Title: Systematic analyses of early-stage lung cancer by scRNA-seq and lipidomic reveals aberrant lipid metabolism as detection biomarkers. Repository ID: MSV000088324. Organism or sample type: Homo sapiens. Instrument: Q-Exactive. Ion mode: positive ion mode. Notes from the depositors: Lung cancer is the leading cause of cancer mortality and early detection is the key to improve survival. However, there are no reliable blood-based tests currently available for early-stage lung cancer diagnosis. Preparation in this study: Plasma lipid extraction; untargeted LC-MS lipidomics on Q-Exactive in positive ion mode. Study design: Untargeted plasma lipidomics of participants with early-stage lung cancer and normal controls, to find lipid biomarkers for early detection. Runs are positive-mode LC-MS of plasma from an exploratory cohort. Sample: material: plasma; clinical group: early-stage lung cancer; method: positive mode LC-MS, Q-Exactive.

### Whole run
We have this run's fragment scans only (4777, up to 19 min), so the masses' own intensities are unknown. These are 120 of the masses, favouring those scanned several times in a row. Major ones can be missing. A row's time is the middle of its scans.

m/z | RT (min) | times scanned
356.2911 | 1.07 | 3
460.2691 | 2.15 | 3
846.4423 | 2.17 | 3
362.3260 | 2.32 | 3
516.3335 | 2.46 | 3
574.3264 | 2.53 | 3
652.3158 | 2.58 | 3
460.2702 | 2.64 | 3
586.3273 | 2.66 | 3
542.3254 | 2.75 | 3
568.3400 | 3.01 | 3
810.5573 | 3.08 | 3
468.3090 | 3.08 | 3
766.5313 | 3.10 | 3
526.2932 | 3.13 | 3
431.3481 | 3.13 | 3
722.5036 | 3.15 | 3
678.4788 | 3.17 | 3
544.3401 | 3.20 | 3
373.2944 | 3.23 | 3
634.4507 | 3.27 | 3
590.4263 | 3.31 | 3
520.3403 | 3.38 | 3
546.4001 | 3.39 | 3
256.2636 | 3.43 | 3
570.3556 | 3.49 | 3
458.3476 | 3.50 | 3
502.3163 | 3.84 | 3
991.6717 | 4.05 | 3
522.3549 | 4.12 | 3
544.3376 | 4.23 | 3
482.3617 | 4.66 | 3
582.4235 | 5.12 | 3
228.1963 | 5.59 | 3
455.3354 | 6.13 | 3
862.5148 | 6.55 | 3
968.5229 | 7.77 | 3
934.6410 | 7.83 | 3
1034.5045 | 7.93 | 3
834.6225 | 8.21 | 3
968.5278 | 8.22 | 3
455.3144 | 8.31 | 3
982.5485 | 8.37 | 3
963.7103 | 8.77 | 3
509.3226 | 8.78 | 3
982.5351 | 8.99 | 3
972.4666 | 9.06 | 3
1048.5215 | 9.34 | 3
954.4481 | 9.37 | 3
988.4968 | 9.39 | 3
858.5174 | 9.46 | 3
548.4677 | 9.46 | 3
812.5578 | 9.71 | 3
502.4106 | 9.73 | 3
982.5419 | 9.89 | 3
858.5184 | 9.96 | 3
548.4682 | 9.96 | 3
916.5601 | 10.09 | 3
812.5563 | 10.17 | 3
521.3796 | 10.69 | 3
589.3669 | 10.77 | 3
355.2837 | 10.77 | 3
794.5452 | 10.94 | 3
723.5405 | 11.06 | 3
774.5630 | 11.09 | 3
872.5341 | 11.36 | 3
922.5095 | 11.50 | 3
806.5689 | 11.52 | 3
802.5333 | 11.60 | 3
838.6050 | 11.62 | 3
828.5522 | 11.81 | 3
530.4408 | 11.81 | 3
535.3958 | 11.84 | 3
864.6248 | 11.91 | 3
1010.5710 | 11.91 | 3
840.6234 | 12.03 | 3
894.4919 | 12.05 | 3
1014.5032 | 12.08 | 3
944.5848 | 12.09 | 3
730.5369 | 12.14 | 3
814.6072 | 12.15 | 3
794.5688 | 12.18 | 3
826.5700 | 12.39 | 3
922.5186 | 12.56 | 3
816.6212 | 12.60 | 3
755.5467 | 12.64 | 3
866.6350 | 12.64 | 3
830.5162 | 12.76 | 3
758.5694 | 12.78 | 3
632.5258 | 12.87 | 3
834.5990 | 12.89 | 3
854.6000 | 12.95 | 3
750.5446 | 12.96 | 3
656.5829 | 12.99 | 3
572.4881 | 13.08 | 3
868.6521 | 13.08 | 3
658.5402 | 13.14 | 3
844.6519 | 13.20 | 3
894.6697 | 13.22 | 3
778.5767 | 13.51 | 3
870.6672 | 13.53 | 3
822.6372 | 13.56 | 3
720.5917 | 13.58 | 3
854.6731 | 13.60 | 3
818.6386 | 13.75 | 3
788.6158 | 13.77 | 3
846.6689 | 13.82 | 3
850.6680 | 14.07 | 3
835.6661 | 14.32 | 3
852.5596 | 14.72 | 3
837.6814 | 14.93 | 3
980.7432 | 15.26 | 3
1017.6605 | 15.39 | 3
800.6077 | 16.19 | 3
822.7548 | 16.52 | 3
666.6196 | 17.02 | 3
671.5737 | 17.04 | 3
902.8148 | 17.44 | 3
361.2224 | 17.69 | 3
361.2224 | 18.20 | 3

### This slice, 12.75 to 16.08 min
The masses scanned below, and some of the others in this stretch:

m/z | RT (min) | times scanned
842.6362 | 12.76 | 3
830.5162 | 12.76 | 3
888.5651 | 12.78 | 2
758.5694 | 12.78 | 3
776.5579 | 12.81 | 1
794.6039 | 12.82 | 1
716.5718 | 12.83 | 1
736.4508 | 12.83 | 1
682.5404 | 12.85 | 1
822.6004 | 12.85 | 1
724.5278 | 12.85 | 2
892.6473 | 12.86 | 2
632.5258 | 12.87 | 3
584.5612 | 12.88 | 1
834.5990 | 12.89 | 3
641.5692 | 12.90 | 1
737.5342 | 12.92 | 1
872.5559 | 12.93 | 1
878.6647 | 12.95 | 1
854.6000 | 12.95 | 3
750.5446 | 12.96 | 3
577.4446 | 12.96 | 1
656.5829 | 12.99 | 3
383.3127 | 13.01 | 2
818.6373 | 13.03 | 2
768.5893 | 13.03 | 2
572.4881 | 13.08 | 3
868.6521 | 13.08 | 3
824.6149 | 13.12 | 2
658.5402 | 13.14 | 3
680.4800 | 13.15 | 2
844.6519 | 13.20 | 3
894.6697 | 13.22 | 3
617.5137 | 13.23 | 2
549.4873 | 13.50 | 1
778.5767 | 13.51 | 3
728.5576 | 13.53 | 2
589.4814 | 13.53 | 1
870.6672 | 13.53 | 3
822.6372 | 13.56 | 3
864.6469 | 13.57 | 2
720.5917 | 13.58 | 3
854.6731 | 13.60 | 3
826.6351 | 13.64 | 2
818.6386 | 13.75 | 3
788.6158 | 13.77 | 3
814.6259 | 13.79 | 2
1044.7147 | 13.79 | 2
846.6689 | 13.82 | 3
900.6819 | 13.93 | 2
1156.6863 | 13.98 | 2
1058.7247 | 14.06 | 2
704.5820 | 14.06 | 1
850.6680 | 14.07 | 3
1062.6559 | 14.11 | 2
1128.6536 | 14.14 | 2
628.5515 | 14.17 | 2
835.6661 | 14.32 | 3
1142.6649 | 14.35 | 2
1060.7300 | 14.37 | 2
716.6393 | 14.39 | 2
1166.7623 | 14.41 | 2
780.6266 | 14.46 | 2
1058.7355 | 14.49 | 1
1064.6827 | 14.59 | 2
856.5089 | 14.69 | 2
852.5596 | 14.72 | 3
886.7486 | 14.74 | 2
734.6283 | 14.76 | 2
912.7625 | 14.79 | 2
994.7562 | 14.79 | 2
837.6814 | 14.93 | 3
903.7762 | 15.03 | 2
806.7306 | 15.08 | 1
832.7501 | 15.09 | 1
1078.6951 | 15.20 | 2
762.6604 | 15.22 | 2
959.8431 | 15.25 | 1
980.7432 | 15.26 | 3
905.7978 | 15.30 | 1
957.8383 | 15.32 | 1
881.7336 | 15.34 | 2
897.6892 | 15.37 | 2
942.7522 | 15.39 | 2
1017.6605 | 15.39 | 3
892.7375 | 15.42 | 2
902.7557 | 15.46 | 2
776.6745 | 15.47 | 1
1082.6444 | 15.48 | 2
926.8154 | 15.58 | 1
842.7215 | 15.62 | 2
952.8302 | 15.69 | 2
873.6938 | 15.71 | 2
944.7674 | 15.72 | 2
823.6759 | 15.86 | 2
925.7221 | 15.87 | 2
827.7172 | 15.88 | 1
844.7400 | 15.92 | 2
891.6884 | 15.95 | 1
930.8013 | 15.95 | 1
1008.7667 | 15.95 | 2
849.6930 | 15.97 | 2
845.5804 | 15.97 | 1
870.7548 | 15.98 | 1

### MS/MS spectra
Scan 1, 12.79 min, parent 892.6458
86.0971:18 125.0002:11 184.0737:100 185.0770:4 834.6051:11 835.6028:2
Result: Best ion formula, uncertain: C51H91NO9P+.
Annotated peaks: 86.0971: C5H12N+; 125.0002: C2H6O4P+; 184.0737: C5H15NO4P+; 834.6051: C48H85NO8P+

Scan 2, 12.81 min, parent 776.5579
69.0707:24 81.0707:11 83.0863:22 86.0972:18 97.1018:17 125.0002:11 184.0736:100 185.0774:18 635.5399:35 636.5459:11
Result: Best ion formula, uncertain: C45H79NO7P+. Confidence 0.84. Class: Glycerophospholipids.
Annotated peaks: 69.0707: C5H9+; 81.0707: C6H9+; 83.0863: C6H11+; 86.0972: C5H12N+; 97.1018: C7H13+; 125.0002: C2H6O4P+; 184.0736: C5H15NO4P+

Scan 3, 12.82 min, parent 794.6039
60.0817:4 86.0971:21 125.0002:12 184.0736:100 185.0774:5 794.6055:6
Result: Lipid: PC O-38:5 (C46H84NO7P, [M+H]+).
Annotated peaks: 86.0971: C5H12N+; 125.0002: C2H6O4P+; 184.0736: C5H15NO4P+; 794.6055: C46H85NO7P+ precursor

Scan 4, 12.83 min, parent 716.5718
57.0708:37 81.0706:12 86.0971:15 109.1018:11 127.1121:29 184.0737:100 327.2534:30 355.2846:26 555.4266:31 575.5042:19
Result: Low-mass fragments fit 109.1018 C8H13+, 86.0971 C5H12N+, 81.0706 C6H9+, 57.0708 C4H9+.

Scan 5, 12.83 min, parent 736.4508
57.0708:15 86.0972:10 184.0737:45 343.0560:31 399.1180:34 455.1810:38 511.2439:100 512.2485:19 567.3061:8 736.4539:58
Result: Low-mass fragments fit 86.0972 C5H12N+, 57.0708 C4H9+.

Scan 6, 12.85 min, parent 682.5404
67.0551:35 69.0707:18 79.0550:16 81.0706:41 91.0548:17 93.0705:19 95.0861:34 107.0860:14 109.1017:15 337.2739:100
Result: [M+NH4]+ of DG 18:2_22:6, C43H68O5 (rule-based lipid annotation). Double-bond positions are not determined.
Annotated peaks: 67.0551: C5H7+; 69.0707: C5H9+; 79.0550: C6H7+; 81.0706: C6H9+; 91.0548: C7H7+; 93.0705: C7H9+; 95.0861: C7H11+; 107.0860: C8H11+; 109.1017: C8H13+; 337.2739: C21H37O3+

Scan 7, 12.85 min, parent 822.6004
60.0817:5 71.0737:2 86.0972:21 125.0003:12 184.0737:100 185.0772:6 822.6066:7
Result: Ion formula C47H85NO8P+; adduct and structure open. Confidence 0.99. Class: Glycerophospholipids.
Annotated peaks: 60.0817: C3H10N+; 86.0972: C5H12N+; 125.0003: C2H6O4P+; 184.0737: C5H15NO4P+; 822.6066: C47H85NO8P+ precursor

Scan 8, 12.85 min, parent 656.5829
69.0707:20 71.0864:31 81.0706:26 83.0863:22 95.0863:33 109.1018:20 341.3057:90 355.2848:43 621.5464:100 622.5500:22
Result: Best ion formula, uncertain: C39H78NO6+.
Annotated peaks: 69.0707: C5H9+; 71.0864: C5H11+; 81.0706: C6H9+; 83.0863: C6H11+; 95.0863: C7H11+; 109.1018: C8H13+; 341.3057: C21H41O3+; 355.2848: C21H39O4+; 621.5464: C39H73O5+

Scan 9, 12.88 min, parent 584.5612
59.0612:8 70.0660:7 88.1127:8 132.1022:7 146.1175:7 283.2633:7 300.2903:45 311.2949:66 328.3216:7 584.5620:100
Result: C36H74NO4+; most likely C36H73NO4 as [M+H]+. No structure assigned. Confidence 0.80. Class: Fatty Acyls.
Annotated peaks: 70.0660: C4H8N+; 88.1127: C5H14N+; 132.1022: C6H14NO2+; 146.1175: C7H16NO2+; 283.2633: C18H35O2+; 300.2903: C18H38NO2+; 311.2949: C20H39O2+; 328.3216: C20H42NO2+; 584.5620: C36H74NO4+ precursor

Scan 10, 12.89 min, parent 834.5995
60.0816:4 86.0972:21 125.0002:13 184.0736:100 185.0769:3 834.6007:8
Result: phosphatidylcholine; PC 40:6; C48H84NO8P; [M+H]+. Sum composition; the individual chains are not resolved.
Annotated peaks: 60.0816: C3H10N+; 86.0972: C5H12N+; 125.0002: C2H6O4P+; 184.0736: C5H15NO4P+; 834.6007: C48H85NO8P+ precursor

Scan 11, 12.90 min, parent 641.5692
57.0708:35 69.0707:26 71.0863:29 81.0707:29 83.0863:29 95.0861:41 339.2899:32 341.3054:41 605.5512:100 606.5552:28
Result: Best ion formula, uncertain: C39H77O6+.
Annotated peaks: 57.0708: C4H9+; 69.0707: C5H9+; 71.0863: C5H11+; 81.0707: C6H9+; 83.0863: C6H11+; 95.0861: C7H11+; 339.2899: C21H39O3+; 341.3054: C21H41O3+; 605.5512: C39H73O4+

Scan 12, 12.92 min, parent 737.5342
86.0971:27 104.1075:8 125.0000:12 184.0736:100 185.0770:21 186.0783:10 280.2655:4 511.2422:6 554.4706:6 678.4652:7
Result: Low-mass fragments fit 104.1075 C5H14NO+, 86.0971 C5H12N+.

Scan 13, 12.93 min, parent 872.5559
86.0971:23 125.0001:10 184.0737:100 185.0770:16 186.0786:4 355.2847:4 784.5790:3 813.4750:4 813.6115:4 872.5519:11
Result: Appears at about the same time as scan 10, and the two masses fit one molecule, C48H84NO8P, as [M+H]+ there and [M+K]+ here. Likely the lipid PC 40:6 (C48H84NO8P, [M+K]+). This ion alone may not settle the call. Confidence 0.87.
Annotated peaks: 86.0971: C5H12N+; 872.5519: C48H84KNO8P+ precursor

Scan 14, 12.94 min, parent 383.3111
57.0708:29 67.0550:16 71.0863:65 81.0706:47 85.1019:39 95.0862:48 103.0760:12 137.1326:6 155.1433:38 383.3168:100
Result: Low-mass fragments fit 137.1326 C10H17+, 95.0862 C7H11+, 85.1019 C6H13+, 81.0706 C6H9+, 71.0863 C5H11+, 67.0550 C5H7+, 57.0708 C4H9+.

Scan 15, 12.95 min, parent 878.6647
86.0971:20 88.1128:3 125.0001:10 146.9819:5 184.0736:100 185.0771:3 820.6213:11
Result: C51H93NO8P+; most likely C51H92NO8P as [M+H]+. No structure assigned. Confidence 0.82.
Annotated peaks: 86.0971: C5H12N+; 125.0001: C2H6O4P+; 184.0736: C5H15NO4P+; 820.6213: C48H87NO7P+

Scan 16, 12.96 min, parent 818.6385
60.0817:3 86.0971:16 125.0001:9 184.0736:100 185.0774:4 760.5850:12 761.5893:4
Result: Best ion formula, uncertain: C47H90NNaO6P+. This ion alone may not settle the call. Confidence 0.84.
Annotated peaks: 86.0971: C5H12N+

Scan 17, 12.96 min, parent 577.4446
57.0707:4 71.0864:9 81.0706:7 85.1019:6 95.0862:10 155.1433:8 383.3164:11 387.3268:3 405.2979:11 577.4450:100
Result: Best ion formula, uncertain: C33H62NaO6+.
Annotated peaks: 57.0707: C4H9+; 71.0864: C5H11+; 81.0706: C6H9+; 85.1019: C6H13+; 95.0862: C7H11+; 155.1433: C10H19O+; 387.3268: C24H44NaO2+; 405.2979: C23H42NaO4+; 577.4450: C33H62NaO6+ precursor

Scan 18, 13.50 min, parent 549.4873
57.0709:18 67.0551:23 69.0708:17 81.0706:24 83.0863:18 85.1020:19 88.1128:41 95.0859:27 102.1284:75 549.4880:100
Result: Formula candidates: C36H61N4+, score 0.23. Low-mass fragments fit 102.1284 C6H16N+, 95.0859 C7H11+, 88.1128 C5H14N+, 85.1020 C6H13+, 83.0863 C6H11+, 81.0706 C6H9+, 69.0708 C5H9+, 67.0551 C5H7+, 57.0709 C4H9+.

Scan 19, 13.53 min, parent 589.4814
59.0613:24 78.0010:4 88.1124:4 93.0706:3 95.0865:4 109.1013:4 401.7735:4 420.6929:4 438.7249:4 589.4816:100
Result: Ion formula C35H66NaO5+; adduct and structure open. This ion alone may not settle the call.

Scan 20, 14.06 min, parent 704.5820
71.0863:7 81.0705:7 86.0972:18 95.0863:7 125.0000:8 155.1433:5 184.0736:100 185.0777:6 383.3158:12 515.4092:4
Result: Low-mass fragments fit 95.0863 C7H11+, 86.0972 C5H12N+, 81.0705 C6H9+, 71.0863 C5H11+.

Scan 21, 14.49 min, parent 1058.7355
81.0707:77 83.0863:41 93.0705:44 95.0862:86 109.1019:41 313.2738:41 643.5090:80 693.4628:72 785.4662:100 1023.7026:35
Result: Mass differences fit H2O + NH3 to 1023.7026. Low-mass fragments fit 109.1019 C8H13+, 95.0862 C7H11+, 93.0705 C7H9+, 83.0863 C6H11+, 81.0707 C6H9+.

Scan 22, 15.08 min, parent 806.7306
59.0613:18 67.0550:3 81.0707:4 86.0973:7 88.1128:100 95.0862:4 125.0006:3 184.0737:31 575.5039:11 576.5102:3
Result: Low-mass fragments fit 88.1128 C5H14N+, 86.0973 C5H12N+, 59.0613 C2H7N2+.

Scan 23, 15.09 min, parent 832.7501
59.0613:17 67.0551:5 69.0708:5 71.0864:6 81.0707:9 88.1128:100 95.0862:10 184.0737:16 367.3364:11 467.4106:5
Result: Low-mass fragments fit 95.0862 C7H11+, 88.1128 C5H14N+, 81.0707 C6H9+, 71.0864 C5H11+, 67.0551 C5H7+, 59.0613 C2H7N2+.

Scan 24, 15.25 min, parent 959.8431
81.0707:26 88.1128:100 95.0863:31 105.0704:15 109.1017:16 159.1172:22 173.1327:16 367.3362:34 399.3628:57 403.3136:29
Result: Low-mass fragments fit 159.1172 C12H15+, 109.1017 C8H13+, 105.0704 C8H9+, 95.0863 C7H11+, 88.1128 C5H14N+, 81.0707 C6H9+.

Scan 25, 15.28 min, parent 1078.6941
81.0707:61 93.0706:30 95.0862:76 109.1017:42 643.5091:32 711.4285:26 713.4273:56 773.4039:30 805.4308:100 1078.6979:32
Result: Low-mass fragments fit 109.1017 C8H13+, 95.0862 C7H11+, 93.0706 C7H9+, 81.0707 C6H9+.

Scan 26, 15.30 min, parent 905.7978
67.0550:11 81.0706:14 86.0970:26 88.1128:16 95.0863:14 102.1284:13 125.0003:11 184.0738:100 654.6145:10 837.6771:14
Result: Low-mass fragments fit 102.1284 C6H16N+, 95.0863 C7H11+, 88.1128 C5H14N+, 86.0970 C5H12N+, 81.0706 C6H9+, 67.0550 C5H7+.

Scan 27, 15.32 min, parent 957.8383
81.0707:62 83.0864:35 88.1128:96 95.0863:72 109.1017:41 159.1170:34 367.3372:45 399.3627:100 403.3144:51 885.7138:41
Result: Low-mass fragments fit 109.1017 C8H13+, 95.0863 C7H11+, 88.1128 C5H14N+, 83.0864 C6H11+, 81.0707 C6H9+.

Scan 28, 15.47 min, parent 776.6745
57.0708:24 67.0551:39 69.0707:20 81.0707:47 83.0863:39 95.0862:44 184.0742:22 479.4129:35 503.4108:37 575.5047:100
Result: Lipid: TG 45:3 (C48H86O6, [M+NH4]+).
Annotated peaks: 57.0708: C4H9+; 67.0551: C5H7+; 69.0707: C5H9+; 81.0707: C6H9+; 83.0863: C6H11+; 95.0862: C7H11+; 479.4129: C30H55O4+; 503.4108: C32H55O4+; 575.5047: C37H67O4+

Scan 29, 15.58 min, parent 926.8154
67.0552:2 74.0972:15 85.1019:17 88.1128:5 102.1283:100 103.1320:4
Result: Best ion formula, uncertain: C59H108NO6+. Confidence 0.87. Class: Glycerolipids.
Annotated peaks: 85.1019: C6H13+

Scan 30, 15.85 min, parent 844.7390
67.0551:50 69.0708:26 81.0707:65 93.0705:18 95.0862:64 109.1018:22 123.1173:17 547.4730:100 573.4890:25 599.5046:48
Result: Lipid: TG 50:4 (C53H94O6, [M+NH4]+). Only the total of carbons and double bonds is known.
Annotated peaks: 67.0551: C5H7+; 69.0708: C5H9+; 81.0707: C6H9+; 93.0705: C7H9+; 95.0862: C7H11+; 109.1018: C8H13+; 123.1173: C9H15+; 547.4730: C35H63O4+; 573.4890: C37H65O4+; 599.5046: C39H67O4+

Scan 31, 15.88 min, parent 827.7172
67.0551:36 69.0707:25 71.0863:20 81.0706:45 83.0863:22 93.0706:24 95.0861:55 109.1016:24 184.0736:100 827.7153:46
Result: Comes out with scan 30, and together they fit one molecule, C53H94O6, as [M+NH4]+ there and [M+H]+ here. Without that clue: Low-mass fragments fit 109.1016 C8H13+, 95.0861 C7H11+, 93.0706 C7H9+, 83.0863 C6H11+, 81.0706 C6H9+, 71.0863 C5H11+, 69.0707 C5H9+, 67.0551 C5H7+.

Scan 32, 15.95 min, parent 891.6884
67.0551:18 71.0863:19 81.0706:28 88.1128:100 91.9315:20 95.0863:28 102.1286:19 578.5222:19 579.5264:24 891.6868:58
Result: Low-mass fragments fit 102.1286 C6H16N+, 95.0863 C7H11+, 88.1128 C5H14N+, 81.0706 C6H9+, 71.0863 C5H11+, 67.0551 C5H7+.

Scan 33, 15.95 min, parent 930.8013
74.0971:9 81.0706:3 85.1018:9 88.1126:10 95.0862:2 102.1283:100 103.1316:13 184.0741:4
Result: Low-mass fragments fit 102.1283 C6H16N+, 88.1126 C5H14N+, 85.1018 C6H13+, 74.0971 C4H12N+.

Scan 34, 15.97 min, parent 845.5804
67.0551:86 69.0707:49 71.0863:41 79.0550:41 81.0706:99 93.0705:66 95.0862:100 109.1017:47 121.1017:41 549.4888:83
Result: Low-mass fragments fit 121.1017 C9H13+, 109.1017 C8H13+, 95.0862 C7H11+, 93.0705 C7H9+, 81.0706 C6H9+, 79.0550 C6H7+, 71.0863 C5H11+, 69.0707 C5H9+, 67.0551 C5H7+.

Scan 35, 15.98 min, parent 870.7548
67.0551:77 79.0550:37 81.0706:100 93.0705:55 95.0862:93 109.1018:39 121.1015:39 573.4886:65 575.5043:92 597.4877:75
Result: triacylglycerol; TG 52:5; C55H96O6; [M+NH4]+.
Annotated peaks: 67.0551: C5H7+; 79.0550: C6H7+; 81.0706: C6H9+; 93.0705: C7H9+; 95.0862: C7H11+; 109.1018: C8H13+; 121.1015: C9H13+; 573.4886: C37H65O4+; 575.5043: C37H67O4+; 597.4877: C39H65O4+

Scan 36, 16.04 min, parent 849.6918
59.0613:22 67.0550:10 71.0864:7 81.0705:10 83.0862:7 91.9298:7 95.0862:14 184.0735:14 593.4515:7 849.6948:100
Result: Elutes with scan 30, and together they fit one molecule, C53H94O6, as [M+NH4]+ there and [M+Na]+ here. Going by this scan only: Low-mass fragments fit 95.0862 C7H11+, 83.0862 C6H11+, 81.0705 C6H9+, 71.0864 C5H11+, 67.0550 C5H7+, 59.0613 C2H7N2+.

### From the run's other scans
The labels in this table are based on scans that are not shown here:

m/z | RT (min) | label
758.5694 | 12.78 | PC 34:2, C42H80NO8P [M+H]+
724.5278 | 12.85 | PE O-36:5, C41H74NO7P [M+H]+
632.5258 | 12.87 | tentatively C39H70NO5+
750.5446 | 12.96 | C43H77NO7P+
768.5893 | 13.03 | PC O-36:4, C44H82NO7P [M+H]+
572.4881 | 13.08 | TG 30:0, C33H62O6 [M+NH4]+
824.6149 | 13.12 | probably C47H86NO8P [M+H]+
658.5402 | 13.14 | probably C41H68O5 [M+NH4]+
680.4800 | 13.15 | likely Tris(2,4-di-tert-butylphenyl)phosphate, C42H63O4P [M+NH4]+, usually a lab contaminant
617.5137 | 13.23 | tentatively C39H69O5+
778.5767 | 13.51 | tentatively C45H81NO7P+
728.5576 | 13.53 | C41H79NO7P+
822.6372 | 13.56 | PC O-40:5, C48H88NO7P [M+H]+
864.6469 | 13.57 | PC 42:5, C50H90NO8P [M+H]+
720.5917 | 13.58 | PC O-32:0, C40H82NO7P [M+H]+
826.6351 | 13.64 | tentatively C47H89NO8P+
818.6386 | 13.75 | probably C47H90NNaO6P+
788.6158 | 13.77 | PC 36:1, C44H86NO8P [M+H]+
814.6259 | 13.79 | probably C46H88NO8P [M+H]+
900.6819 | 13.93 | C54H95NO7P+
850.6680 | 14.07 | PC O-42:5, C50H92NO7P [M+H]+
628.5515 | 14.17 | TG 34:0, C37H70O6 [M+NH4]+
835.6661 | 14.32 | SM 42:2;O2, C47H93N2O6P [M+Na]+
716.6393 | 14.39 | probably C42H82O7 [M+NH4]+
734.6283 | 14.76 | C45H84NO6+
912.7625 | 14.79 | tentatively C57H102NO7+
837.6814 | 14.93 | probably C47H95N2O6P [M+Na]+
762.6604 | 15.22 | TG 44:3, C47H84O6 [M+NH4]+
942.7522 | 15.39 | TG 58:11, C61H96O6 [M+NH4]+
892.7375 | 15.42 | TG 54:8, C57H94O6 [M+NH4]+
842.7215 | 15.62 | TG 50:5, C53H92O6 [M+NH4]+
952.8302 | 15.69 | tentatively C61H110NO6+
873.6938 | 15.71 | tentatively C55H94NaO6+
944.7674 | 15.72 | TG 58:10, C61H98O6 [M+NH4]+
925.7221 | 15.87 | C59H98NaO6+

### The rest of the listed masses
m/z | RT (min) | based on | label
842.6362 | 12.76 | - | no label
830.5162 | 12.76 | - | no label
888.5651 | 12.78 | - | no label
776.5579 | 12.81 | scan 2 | tentatively C45H79NO7P+
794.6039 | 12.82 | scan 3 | PC O-38:5, C46H84NO7P [M+H]+
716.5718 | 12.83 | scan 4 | no label
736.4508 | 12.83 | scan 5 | no label
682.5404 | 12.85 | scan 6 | DG 18:2_22:6, C43H68O5 [M+NH4]+
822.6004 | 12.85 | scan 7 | C47H85NO8P+
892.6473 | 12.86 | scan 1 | tentatively C51H91NO9P+
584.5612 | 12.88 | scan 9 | probably C36H73NO4 [M+H]+
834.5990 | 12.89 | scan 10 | PC 40:6, C48H84NO8P [M+H]+
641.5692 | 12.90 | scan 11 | tentatively C39H77O6+
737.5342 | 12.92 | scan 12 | no label
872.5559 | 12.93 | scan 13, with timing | probably [M+K]+ of the molecule that gives 834.5990 (PC 40:6)
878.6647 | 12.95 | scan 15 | probably C51H92NO8P [M+H]+
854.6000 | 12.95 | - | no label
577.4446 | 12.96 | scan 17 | tentatively C33H62NaO6+
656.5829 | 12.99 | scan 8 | tentatively C39H78NO6+
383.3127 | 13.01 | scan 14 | no label
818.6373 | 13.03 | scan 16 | tentatively C47H90NNaO6P+
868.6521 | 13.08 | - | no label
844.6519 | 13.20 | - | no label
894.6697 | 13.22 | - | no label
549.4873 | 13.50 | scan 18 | no label
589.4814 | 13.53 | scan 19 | probably C35H66NaO5+
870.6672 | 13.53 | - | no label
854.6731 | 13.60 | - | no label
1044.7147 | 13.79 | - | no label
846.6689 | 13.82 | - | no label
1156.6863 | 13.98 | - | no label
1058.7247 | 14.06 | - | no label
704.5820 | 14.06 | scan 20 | no label
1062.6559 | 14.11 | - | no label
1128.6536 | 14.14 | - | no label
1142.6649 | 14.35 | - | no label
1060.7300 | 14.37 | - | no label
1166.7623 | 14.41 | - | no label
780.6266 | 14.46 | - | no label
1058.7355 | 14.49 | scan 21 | no label
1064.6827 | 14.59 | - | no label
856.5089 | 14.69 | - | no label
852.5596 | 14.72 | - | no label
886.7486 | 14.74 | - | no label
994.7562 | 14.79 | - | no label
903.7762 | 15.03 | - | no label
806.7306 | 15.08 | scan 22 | no label
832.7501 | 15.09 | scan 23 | no label
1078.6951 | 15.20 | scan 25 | no label
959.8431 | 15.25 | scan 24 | no label
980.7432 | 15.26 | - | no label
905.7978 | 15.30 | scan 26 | no label
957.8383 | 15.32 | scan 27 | no label
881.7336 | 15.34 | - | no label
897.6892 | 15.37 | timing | probably [M+Na]+ of the molecule that gives 892.7375 (TG 54:8)
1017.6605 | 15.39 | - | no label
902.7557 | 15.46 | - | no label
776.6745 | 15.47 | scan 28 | TG 45:3, C48H86O6 [M+NH4]+
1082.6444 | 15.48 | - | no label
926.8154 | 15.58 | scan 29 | tentatively C59H108NO6+
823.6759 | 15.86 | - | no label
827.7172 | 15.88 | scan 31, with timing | probably [M+H]+ of the molecule that gives 844.7400 (TG 50:4)
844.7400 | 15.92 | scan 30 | TG 50:4, C53H94O6 [M+NH4]+
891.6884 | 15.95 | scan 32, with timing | probably [M+K]+ of the molecule that gives 870.7548 (TG 52:5)
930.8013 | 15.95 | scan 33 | no label
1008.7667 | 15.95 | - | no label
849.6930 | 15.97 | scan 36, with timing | probably [M+Na]+ of the molecule that gives 844.7400 (TG 50:4)
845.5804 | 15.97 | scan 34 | no label
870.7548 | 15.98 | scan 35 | TG 52:5, C55H96O6 [M+NH4]+

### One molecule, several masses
- At 12.89 min, 2 masses probably come from one molecule, PC 40:6 (C48H84NO8P): 834.5990 [M+H]+ and 872.5559 [M+K]+.
- At 15.42 min, 2 masses probably come from one molecule, TG 54:8 (C57H94O6): 892.7375 [M+NH4]+ and 897.6892 [M+Na]+.
- At 15.92 min, 3 masses probably come from one molecule, TG 50:4 (C53H94O6): 844.7400 [M+NH4]+, 827.7172 [M+H]+ and 849.6930 [M+Na]+.
- At 15.98 min, 2 masses probably come from one molecule, TG 52:5 (C55H96O6): 870.7548 [M+NH4]+ and 891.6884 [M+K]+.